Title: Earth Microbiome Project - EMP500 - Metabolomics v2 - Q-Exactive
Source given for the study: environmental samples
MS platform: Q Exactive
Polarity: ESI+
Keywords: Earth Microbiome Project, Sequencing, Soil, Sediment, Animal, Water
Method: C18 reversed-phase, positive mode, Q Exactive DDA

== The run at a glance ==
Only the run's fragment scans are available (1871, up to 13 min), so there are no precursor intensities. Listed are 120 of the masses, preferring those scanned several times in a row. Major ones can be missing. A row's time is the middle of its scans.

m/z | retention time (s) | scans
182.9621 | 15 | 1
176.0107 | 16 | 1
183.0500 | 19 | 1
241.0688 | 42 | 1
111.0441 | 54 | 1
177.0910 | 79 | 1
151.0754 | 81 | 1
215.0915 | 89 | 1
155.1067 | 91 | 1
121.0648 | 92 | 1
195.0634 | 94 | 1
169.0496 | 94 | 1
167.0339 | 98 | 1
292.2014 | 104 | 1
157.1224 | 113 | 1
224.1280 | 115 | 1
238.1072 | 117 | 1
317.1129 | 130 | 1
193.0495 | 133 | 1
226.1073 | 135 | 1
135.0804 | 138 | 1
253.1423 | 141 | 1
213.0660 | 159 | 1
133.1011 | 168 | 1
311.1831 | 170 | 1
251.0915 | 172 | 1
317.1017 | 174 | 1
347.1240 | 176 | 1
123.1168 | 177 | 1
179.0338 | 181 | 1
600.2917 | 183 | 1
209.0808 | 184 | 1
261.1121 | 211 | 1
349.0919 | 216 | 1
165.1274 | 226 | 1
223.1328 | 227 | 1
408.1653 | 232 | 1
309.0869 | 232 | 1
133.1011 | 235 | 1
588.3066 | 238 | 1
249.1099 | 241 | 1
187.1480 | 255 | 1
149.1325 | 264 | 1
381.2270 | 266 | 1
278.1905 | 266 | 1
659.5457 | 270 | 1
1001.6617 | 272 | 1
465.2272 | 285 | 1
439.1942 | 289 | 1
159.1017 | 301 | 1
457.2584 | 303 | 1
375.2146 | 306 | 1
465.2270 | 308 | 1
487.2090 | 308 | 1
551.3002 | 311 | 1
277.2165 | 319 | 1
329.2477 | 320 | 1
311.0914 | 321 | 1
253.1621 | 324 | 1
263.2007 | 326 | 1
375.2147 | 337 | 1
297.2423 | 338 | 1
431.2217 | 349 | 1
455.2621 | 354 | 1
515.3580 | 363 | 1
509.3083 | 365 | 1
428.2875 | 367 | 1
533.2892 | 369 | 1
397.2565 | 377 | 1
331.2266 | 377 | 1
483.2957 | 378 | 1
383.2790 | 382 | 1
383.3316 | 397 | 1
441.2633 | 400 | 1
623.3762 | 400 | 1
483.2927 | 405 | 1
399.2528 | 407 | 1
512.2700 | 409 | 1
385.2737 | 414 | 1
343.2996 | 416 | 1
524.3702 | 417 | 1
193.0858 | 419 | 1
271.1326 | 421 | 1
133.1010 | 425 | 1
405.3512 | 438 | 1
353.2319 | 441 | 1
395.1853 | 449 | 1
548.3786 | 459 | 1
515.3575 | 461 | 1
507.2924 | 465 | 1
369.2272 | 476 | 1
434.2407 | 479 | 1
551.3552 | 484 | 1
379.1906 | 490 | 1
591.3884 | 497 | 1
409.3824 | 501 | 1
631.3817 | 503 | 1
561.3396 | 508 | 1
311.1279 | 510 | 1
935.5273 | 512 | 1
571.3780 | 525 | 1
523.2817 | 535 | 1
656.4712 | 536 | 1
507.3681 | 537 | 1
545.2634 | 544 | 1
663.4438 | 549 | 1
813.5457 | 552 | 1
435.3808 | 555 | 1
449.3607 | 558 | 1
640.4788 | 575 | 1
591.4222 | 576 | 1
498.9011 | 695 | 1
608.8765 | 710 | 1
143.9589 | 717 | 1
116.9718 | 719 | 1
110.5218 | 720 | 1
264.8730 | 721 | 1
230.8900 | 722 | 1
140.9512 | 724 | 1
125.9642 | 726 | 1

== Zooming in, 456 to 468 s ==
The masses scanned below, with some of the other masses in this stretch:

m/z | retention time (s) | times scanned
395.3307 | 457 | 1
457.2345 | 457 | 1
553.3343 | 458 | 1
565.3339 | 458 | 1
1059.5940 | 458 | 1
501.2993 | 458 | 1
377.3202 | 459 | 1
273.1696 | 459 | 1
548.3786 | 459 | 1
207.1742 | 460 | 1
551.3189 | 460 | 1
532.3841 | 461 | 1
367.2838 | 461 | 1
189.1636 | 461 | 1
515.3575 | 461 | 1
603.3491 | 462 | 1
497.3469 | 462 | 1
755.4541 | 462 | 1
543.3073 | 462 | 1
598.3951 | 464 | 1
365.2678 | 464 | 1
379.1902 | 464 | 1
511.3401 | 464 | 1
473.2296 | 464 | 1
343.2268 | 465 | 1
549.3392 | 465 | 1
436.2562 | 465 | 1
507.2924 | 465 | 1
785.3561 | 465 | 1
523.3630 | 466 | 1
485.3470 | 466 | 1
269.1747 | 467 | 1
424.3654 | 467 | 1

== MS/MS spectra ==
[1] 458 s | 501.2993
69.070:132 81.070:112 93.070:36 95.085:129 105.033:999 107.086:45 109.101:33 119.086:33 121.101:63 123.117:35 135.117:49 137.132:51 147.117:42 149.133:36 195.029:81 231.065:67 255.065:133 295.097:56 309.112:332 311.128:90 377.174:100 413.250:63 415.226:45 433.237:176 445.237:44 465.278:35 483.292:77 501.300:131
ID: Ion formula C33H41O4+; adduct and structure open. Confidence 0.98.
Peak formulas, by exact mass: 501.300 C33H41O4+ (precursor) | 445.237 C29H33O4+ | 433.237 C28H33O4+ | 415.226 C28H31O3+ | 377.174 C24H25O4+ | 311.128 C19H19O4+ | 309.112 C19H17O4+ | 295.097 C18H15O4+ | 255.065 C15H11O4+ | 231.065 C13H11O4+ | 147.117 C11H15+ | 137.132 C10H17+ | 135.117 C10H15+ | 107.086 C8H11+ | 105.033 C7H5O+ | 95.085 C7H11+ | 81.070 C6H9+ | 69.070 C5H9+

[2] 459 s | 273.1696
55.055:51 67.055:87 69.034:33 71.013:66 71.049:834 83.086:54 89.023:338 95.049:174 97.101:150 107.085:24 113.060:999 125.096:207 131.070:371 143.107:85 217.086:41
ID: Ion formula probably C14H25O5+. Confidence 0.78.
Peak formulas, by exact mass: 143.107 C8H15O2+ | 131.070 C6H11O3+ | 125.096 C8H13O+ | 113.060 C6H9O2+ | 97.101 C7H13+ | 95.049 C6H7O+ | 89.023 C3H5O3+ | 83.086 C6H11+ | 71.049 C4H7O+ | 71.013 C3H3O2+ | 67.055 C5H7+ | 55.055 C4H7+

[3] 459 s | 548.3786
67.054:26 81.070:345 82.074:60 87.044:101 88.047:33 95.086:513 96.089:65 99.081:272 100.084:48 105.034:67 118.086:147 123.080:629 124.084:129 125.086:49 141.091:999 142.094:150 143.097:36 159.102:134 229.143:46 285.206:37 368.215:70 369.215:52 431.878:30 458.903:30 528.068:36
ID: Ion formula probably C28H54NO9+. Confidence 0.80.
Peak formulas, by exact mass: 229.143 C12H21O4+ | 159.102 C8H15O3+ | 141.091 C8H13O2+ | 123.080 C8H11O+ | 105.034 C7H5O+ | 99.081 C6H11O+ | 95.086 C7H11+ | 87.044 C4H7O2+ | 81.070 C6H9+

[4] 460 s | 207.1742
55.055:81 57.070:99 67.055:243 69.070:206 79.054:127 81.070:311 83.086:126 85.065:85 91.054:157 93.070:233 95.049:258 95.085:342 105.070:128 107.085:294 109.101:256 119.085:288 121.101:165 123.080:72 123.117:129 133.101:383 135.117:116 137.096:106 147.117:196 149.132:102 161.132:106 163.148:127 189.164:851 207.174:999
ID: Ion formula C14H23O+; adduct and structure open. Confidence 1.00.
Peak formulas, by exact mass: 207.174 C14H23O+ (precursor) | 189.164 C14H21+ | 163.148 C12H19+ | 161.132 C12H17+ | 149.132 C11H17+ | 147.117 C11H15+ | 137.096 C9H13O+ | 135.117 C10H15+ | 133.101 C10H13+ | 123.117 C9H15+ | 123.080 C8H11O+ | 119.085 C9H11+ | 109.101 C8H13+ | 107.085 C8H11+ | 105.070 C8H9+ | 95.085 C7H11+ | 95.049 C6H7O+ | 93.070 C7H9+ | 91.054 C7H7+ | 85.065 C5H9O+ | 83.086 C6H11+ | 81.070 C6H9+ | 79.054 C6H7+ | 69.070 C5H9+ | 67.055 C5H7+ | 57.070 C4H9+ | 55.055 C4H7+

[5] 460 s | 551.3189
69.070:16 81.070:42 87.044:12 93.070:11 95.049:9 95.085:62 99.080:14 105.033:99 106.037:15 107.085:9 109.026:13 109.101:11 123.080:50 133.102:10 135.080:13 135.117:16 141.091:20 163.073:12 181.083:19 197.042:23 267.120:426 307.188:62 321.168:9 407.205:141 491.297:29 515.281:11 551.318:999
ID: C28H48NaO9+; most likely C28H48O9 as [M+Na]+. No structure assigned. Confidence 0.98.
Peak formulas, by exact mass: 551.318 C28H48NaO9+ (precursor) | 491.297 C26H44NaO7+ | 407.205 C20H32NaO7+ | 307.188 C16H28NaO4+ | 267.120 C12H20NaO5+ | 197.042 C7H10NaO5+ | 181.083 C8H14NaO3+ | 141.091 C8H13O2+ | 123.080 C8H11O+ | 105.033 C7H5O+ | 95.085 C7H11+ | 81.070 C6H9+

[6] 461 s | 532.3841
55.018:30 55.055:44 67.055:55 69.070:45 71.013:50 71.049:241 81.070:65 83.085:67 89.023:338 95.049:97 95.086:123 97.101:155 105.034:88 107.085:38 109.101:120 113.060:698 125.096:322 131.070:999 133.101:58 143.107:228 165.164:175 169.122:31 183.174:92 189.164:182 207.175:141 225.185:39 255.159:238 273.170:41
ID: C28H54NO8+; most likely C28H50O8 as [M+NH4]+. No structure assigned. Confidence 0.99.
Peak formulas, by exact mass: 273.170 C14H25O5+ | 255.159 C14H23O4+ | 207.175 C14H23O+ | 189.164 C14H21+ | 183.174 C12H23O+ | 165.164 C12H21+ | 143.107 C8H15O2+ | 133.101 C10H13+ | 131.070 C6H11O3+ | 125.096 C8H13O+ | 113.060 C6H9O2+ | 109.101 C8H13+ | 105.034 C7H5O+ | 97.101 C7H13+ | 95.086 C7H11+ | 95.049 C6H7O+ | 89.023 C3H5O3+ | 83.085 C6H11+ | 81.070 C6H9+ | 71.049 C4H7O+ | 71.013 C3H3O2+ | 69.070 C5H9+ | 67.055 C5H7+ | 55.055 C4H7+

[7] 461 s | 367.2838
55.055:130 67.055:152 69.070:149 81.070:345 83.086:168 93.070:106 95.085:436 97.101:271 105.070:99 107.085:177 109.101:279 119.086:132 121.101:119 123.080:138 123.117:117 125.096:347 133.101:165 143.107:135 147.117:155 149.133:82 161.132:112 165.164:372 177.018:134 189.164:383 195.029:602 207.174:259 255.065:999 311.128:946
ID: Ion formula C22H39O4+; adduct and structure open. This scan alone may not settle the call. Confidence 0.90.
Peak formulas, by exact mass: 207.174 C14H23O+ | 189.164 C14H21+ | 165.164 C12H21+ | 161.132 C12H17+ | 149.133 C11H17+ | 147.117 C11H15+ | 143.107 C8H15O2+ | 133.101 C10H13+ | 125.096 C8H13O+ | 123.117 C9H15+ | 123.080 C8H11O+ | 119.086 C9H11+ | 109.101 C8H13+ | 107.085 C8H11+ | 105.070 C8H9+ | 97.101 C7H13+ | 95.085 C7H11+ | 93.070 C7H9+ | 83.086 C6H11+ | 81.070 C6H9+ | 69.070 C5H9+ | 67.055 C5H7+ | 55.055 C4H7+

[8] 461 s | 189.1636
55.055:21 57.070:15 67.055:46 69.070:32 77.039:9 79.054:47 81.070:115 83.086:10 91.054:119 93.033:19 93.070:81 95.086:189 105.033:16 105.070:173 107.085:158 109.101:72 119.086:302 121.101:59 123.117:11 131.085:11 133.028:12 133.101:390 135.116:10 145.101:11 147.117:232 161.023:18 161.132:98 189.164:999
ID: Ion formula C14H21+; adduct and structure open. Confidence 1.00.
Peak formulas, by exact mass: 189.164 C14H21+ (precursor) | 161.132 C12H17+ | 147.117 C11H15+ | 133.101 C10H13+ | 119.086 C9H11+ | 109.101 C8H13+ | 107.085 C8H11+ | 105.070 C8H9+ | 95.086 C7H11+ | 93.070 C7H9+ | 91.054 C7H7+ | 81.070 C6H9+ | 79.054 C6H7+ | 69.070 C5H9+ | 67.055 C5H7+ | 55.055 C4H7+

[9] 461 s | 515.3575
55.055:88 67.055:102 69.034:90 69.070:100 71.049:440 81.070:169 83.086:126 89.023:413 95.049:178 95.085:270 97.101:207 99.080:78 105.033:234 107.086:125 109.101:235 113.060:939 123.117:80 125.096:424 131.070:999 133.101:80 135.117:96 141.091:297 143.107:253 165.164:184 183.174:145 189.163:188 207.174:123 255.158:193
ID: Comes out with scan 6, and together they fit one molecule, C28H50O8, as [M+NH4]+ there and [M+H]+ here. That would make the ion C28H51O8+.
Peak formulas, by exact mass: 255.158 C14H23O4+ | 207.174 C14H23O+ | 189.163 C14H21+ | 183.174 C12H23O+ | 165.164 C12H21+ | 143.107 C8H15O2+ | 141.091 C8H13O2+ | 135.117 C10H15+ | 133.101 C10H13+ | 131.070 C6H11O3+ | 125.096 C8H13O+ | 123.117 C9H15+ | 113.060 C6H9O2+ | 109.101 C8H13+ | 107.086 C8H11+ | 105.033 C7H5O+ | 99.080 C6H11O+ | 97.101 C7H13+ | 95.085 C7H11+ | 95.049 C6H7O+ | 89.023 C3H5O3+ | 83.086 C6H11+ | 81.070 C6H9+ | 71.049 C4H7O+ | 69.070 C5H9+ | 69.034 C4H5O+ | 67.055 C5H7+ | 55.055 C4H7+

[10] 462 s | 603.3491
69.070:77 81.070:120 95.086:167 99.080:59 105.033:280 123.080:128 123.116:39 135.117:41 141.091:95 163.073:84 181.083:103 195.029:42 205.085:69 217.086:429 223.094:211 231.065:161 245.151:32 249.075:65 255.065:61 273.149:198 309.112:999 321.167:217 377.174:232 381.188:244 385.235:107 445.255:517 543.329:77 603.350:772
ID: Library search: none. Ranked ion formulas (unconfirmed): C32H52NaO9+, score 0.09. Low-mass fragments fit 141.091 C8H13O2+, 123.080 C8H11O+, 99.080 C6H11O+, 95.086 C7H11+, 81.070 C6H9+, 69.070 C5H9+.

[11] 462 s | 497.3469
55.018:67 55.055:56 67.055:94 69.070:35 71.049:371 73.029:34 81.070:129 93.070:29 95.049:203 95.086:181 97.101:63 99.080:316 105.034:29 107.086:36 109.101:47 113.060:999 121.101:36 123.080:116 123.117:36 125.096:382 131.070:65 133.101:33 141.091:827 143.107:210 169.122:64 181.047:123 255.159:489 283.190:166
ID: Ion formula probably C28H49O7+. Confidence 0.53.
Peak formulas, by exact mass: 283.190 C16H27O4+ | 255.159 C14H23O4+ | 169.122 C10H17O2+ | 143.107 C8H15O2+ | 141.091 C8H13O2+ | 131.070 C6H11O3+ | 125.096 C8H13O+ | 123.080 C8H11O+ | 113.060 C6H9O2+ | 109.101 C8H13+ | 99.080 C6H11O+ | 97.101 C7H13+ | 95.086 C7H11+ | 95.049 C6H7O+ | 81.070 C6H9+ | 71.049 C4H7O+ | 67.055 C5H7+ | 55.055 C4H7+ | 55.018 C3H3O+

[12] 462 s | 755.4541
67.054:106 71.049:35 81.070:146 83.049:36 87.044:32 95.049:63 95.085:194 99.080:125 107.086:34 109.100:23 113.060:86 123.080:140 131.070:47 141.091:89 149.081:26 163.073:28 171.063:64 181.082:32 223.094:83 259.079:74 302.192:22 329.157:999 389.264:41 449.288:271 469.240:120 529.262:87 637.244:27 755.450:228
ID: Ion formula probably C38H68NaO13+. Confidence 0.53.
Peak formulas, by exact mass: 755.450 C38H68NaO13+ (precursor) | 529.262 C24H42NaO11+ | 469.240 C22H38NaO9+ | 449.288 C24H42NaO6+ | 329.157 C14H26NaO7+ | 259.079 C9H16NaO7+ | 223.094 C10H16NaO4+ | 171.063 C6H12NaO4+ | 141.091 C8H13O2+ | 131.070 C6H11O3+ | 123.080 C8H11O+ | 113.060 C6H9O2+ | 99.080 C6H11O+ | 95.085 C7H11+ | 95.049 C6H7O+ | 81.070 C6H9+ | 67.054 C5H7+

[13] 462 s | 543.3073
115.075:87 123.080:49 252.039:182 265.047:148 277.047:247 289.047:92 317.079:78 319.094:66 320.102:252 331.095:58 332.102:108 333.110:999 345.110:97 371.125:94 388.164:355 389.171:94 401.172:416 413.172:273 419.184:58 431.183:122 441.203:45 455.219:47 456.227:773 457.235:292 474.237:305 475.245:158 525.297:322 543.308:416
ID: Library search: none. Ranked ion formulas (unconfirmed): C28H48O8P+, score 0.70; C33H44NaO5+, score 0.17. The first would be C28H47O8P as [M+H]+. If C28H48O8P+: fragments: 525.297 C28H46O7P+, 475.245 C23H40O8P+, 457.235 C23H38O7P+, 455.219 C23H36O7P+, 441.203 C22H34O7P+, 431.183 C20H32O8P+, 413.172 C20H30O7P+, 401.172 C19H30O7P+, 389.171 C18H30O7P+, 371.125 C17H24O7P+, 345.110 C15H22O7P+, 333.110 C14H22O7P+, 331.095 C14H20O7P+, 319.094 C13H20O7P+, 317.079 C13H18O7P+, 289.047 C11H14O7P+, 277.047 C10H14O7P+, 265.047 C9H14O7P+, 123.080 C8H11O+, 115.075 C6H11O2+. Mass differences fit H2O to 525.297, C5H8 to 475.245.

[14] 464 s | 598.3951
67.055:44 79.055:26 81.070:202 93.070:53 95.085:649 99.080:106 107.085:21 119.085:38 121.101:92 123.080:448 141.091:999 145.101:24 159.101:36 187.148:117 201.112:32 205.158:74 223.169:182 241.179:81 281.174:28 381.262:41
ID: Ion formula probably C32H56NO9+. Confidence 0.57.
Peak formulas, by exact mass: 381.262 C22H37O5+ | 223.169 C14H23O2+ | 205.158 C14H21O+ | 187.148 C14H19+ | 141.091 C8H13O2+ | 123.080 C8H11O+ | 99.080 C6H11O+ | 95.085 C7H11+ | 93.070 C7H9+ | 81.070 C6H9+ | 67.055 C5H7+
Structure candidates, most likely first: CCC(OC)C(C)C1OC1C(OC)C(C)C=CC=C(C)C1OC(=O)CC(O)CCC(C)(O)C(OC(C)=O)C=CC1C as [M+NH4]+, p=20% | CCC(O)C(C)CC(O)CC(C)C=CC=C(C)C1OC(=O)CC(OC(C)=O)CCC(C)(O)C(OC(C)=O)C=CC1C as [M+NH4]+, p=8% | CCC(=O)OC1C=CC(C)C(C(C)=CC=CC(C)C(O)C2OC2C(C)C(CC)OC)OC(=O)CC(O)CCC1(C)O as [M+NH4]+, p=6% | CCOC1(C)CCC(O)CC(=O)OC(C(C)=CC=CC(C)(O)CC2OC2C(C)C(O)CC)C(C)C=CC1OC(C)=O as [M+NH4]+, p=4% | CCC(OC)C(C)CC(O)C(O)C(C)C=CC=C(C)C1OC(=O)CC(O)CCC(C)(O)C(OC(=O)N(C)C)C=CC1C as [M+H]+, p=3% | other, p=59%

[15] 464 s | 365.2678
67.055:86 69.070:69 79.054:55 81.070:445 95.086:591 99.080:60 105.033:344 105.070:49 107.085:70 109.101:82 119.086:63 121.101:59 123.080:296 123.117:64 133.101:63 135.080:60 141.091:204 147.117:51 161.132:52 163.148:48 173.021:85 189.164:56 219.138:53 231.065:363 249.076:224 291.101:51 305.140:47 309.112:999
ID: Ion formula C22H37O4+; adduct and structure open. Confidence 0.98.
Peak formulas, by exact mass: 219.138 C14H19O2+ | 189.164 C14H21+ | 163.148 C12H19+ | 161.132 C12H17+ | 147.117 C11H15+ | 141.091 C8H13O2+ | 135.080 C9H11O+ | 133.101 C10H13+ | 123.117 C9H15+ | 123.080 C8H11O+ | 119.086 C9H11+ | 109.101 C8H13+ | 107.085 C8H11+ | 105.070 C8H9+ | 105.033 C7H5O+ | 99.080 C6H11O+ | 95.086 C7H11+ | 81.070 C6H9+ | 79.054 C6H7+ | 69.070 C5H9+ | 67.055 C5H7+

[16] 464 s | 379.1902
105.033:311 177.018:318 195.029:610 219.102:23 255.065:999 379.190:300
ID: Ion formula probably C24H27O4+. Confidence 0.51.
Peak formulas, by exact mass: 379.190 C24H27O4+ (precursor) | 255.065 C15H11O4+ | 177.018 C9H5O4+ | 105.033 C7H5O+

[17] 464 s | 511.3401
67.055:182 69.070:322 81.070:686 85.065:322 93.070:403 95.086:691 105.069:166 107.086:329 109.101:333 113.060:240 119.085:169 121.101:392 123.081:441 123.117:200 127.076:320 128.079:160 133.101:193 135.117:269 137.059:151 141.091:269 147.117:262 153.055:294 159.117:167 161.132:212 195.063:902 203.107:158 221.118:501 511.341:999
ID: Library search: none. No formula scored well. Low-mass fragments fit 161.132 C12H17+, 159.117 C12H15+, 153.055 C8H9O3+, 147.117 C11H15+, 141.091 C8H13O2+, 135.117 C10H15+, 133.101 C10H13+, 127.076 C7H11O2+, 123.117 C9H15+, 123.081 C8H11O+, 119.085 C9H11+, 113.060 C6H9O2+, 109.101 C8H13+, 107.086 C8H11+, 105.069 C8H9+, 95.086 C7H11+, 93.070 C7H9+, 85.065 C5H9O+, 81.070 C6H9+, 69.070 C5H9+, 67.055 C5H7+.

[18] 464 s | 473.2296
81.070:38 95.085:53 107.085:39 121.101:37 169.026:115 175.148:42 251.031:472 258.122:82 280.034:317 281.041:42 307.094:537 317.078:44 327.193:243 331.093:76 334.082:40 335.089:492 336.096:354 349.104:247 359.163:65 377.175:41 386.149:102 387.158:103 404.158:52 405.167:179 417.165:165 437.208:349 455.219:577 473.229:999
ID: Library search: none. Ranked ion formulas (unconfirmed): C23H38O8P+, score 0.58; C28H34NaO5+, score 0.28. The first would be C23H37O8P as [M+H]+. If C23H38O8P+: assigned ions: 455.219 C23H36O7P+, 437.208 C23H34O6P+, 405.167 C18H30O8P+, 387.158 C18H28O7P+, 359.163 C17H28O6P+, 349.104 C14H22O8P+, 335.089 C13H20O8P+, 331.093 C14H20O7P+, 327.193 C14H32O6P+, 317.078 C13H18O7P+, 307.094 C12H20O7P+, 251.031 C8H12O7P+, 175.148 C13H19+, 169.026 C4H10O5P+, 107.085 C8H11+, 95.085 C7H11+, 81.070 C6H9+. Mass differences fit H2O to 455.219, 2 H2O to 437.208, C5H8 to 405.167.

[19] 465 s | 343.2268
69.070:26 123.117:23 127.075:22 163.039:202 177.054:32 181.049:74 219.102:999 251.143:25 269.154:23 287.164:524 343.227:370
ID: Ion formula C22H31O3+; adduct and structure open. Confidence 1.00.
Peak formulas, by exact mass: 343.227 C22H31O3+ (precursor) | 287.164 C18H23O3+ | 219.102 C13H15O3+ | 163.039 C9H7O3+

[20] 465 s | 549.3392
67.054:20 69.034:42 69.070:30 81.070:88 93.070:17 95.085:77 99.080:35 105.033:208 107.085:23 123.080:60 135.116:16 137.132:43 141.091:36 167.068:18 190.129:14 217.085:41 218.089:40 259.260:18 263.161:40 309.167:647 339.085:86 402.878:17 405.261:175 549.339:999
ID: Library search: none. No formula scored well. Low-mass fragments fit 141.091 C8H13O2+, 137.132 C10H17+, 99.080 C6H11O+, 95.085 C7H11+, 81.070 C6H9+, 69.034 C4H5O+.

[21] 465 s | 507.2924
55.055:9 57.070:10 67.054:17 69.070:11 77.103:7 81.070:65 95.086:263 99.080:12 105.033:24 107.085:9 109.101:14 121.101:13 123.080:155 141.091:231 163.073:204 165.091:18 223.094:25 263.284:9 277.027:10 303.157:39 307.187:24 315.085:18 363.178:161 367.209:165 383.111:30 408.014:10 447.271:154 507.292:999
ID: C26H44NaO8+; most likely C26H44O8 as [M+Na]+. No structure assigned. Confidence 0.97.
Peak formulas, by exact mass: 507.292 C26H44NaO8+ (precursor) | 447.271 C24H40NaO6+ | 367.209 C18H32NaO6+ | 363.178 C18H28NaO6+ | 307.187 C16H28NaO4+ | 303.157 C16H24NaO4+ | 223.094 C10H16NaO4+ | 165.091 C10H13O2+ | 163.073 C8H12NaO2+ | 141.091 C8H13O2+ | 123.080 C8H11O+ | 109.101 C8H13+ | 105.033 C7H5O+ | 99.080 C6H11O+ | 95.086 C7H11+ | 81.070 C6H9+ | 69.070 C5H9+ | 67.054 C5H7+

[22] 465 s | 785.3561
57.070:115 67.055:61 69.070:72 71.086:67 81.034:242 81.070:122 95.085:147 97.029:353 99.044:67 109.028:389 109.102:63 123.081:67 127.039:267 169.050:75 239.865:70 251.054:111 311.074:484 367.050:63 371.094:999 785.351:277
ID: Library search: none. No formula scored well. Low-mass fragments fit 127.039 C6H7O3+, 123.081 C8H11O+, 109.102 C8H13+, 109.028 C6H5O2+, 99.044 C5H7O2+, 97.029 C5H5O2+, 95.085 C7H11+, 81.070 C6H9+, 81.034 C5H5O+, 71.086 C5H11+, 69.070 C5H9+, 67.055 C5H7+, 57.070 C4H9+.

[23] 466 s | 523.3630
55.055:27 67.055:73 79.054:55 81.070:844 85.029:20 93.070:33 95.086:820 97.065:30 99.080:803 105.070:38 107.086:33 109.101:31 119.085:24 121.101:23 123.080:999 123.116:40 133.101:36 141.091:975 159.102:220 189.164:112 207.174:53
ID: Ion formula probably C30H51O7+. Confidence 0.70.
Peak formulas, by exact mass: 207.174 C14H23O+ | 189.164 C14H21+ | 159.102 C8H15O3+ | 141.091 C8H13O2+ | 123.116 C9H15+ | 123.080 C8H11O+ | 99.080 C6H11O+ | 95.086 C7H11+ | 81.070 C6H9+ | 79.054 C6H7+ | 67.055 C5H7+

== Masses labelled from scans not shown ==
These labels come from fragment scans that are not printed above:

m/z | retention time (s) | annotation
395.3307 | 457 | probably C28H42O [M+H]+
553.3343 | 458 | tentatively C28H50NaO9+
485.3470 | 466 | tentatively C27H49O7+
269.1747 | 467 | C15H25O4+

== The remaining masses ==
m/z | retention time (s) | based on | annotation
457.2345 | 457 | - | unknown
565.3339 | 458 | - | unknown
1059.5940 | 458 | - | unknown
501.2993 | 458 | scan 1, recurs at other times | C33H41O4+ (perhaps background, or a peak's tail)
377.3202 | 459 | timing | probably [M+H-H2O]+ of the molecule that gives 395.3307 (C28H42O)
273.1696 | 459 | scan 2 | tentatively C14H25O5+
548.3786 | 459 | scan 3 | tentatively C28H54NO9+
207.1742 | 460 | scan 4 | C14H23O+
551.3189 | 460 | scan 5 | probably C28H48O9 [M+Na]+
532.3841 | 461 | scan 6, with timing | probably [M+NH4]+ of the molecule that gives 515.3575 (C28H50O8)
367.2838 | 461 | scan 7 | probably C22H39O4+
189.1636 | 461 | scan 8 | C14H21+
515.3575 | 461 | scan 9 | probably C28H50O8 [M+H]+
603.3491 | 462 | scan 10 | unknown
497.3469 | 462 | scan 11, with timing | probably [M+H-H2O]+ of the molecule that gives 515.3575 (C28H50O8)
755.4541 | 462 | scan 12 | tentatively C38H68NaO13+
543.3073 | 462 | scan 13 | unknown
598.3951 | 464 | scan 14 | tentatively C32H56NO9+
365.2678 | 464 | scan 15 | C22H37O4+
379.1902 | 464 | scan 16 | tentatively C24H27O4+
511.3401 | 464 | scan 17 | unknown
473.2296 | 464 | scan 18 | unknown
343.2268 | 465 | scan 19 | C22H31O3+
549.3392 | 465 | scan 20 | unknown
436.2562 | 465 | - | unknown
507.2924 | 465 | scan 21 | probably C26H44O8 [M+Na]+
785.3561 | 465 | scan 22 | unknown
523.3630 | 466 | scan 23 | tentatively C30H51O7+
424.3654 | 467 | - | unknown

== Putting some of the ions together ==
- At 457 s, 2 masses probably come from one molecule, C28H42O: 395.3307 [M+H]+ and 377.3202 [M+H-H2O]+.
- At 461 s, 3 masses probably come from one molecule, C28H50O8: 515.3575 [M+H]+, 532.3841 [M+NH4]+ and 497.3469 [M+H-H2O]+.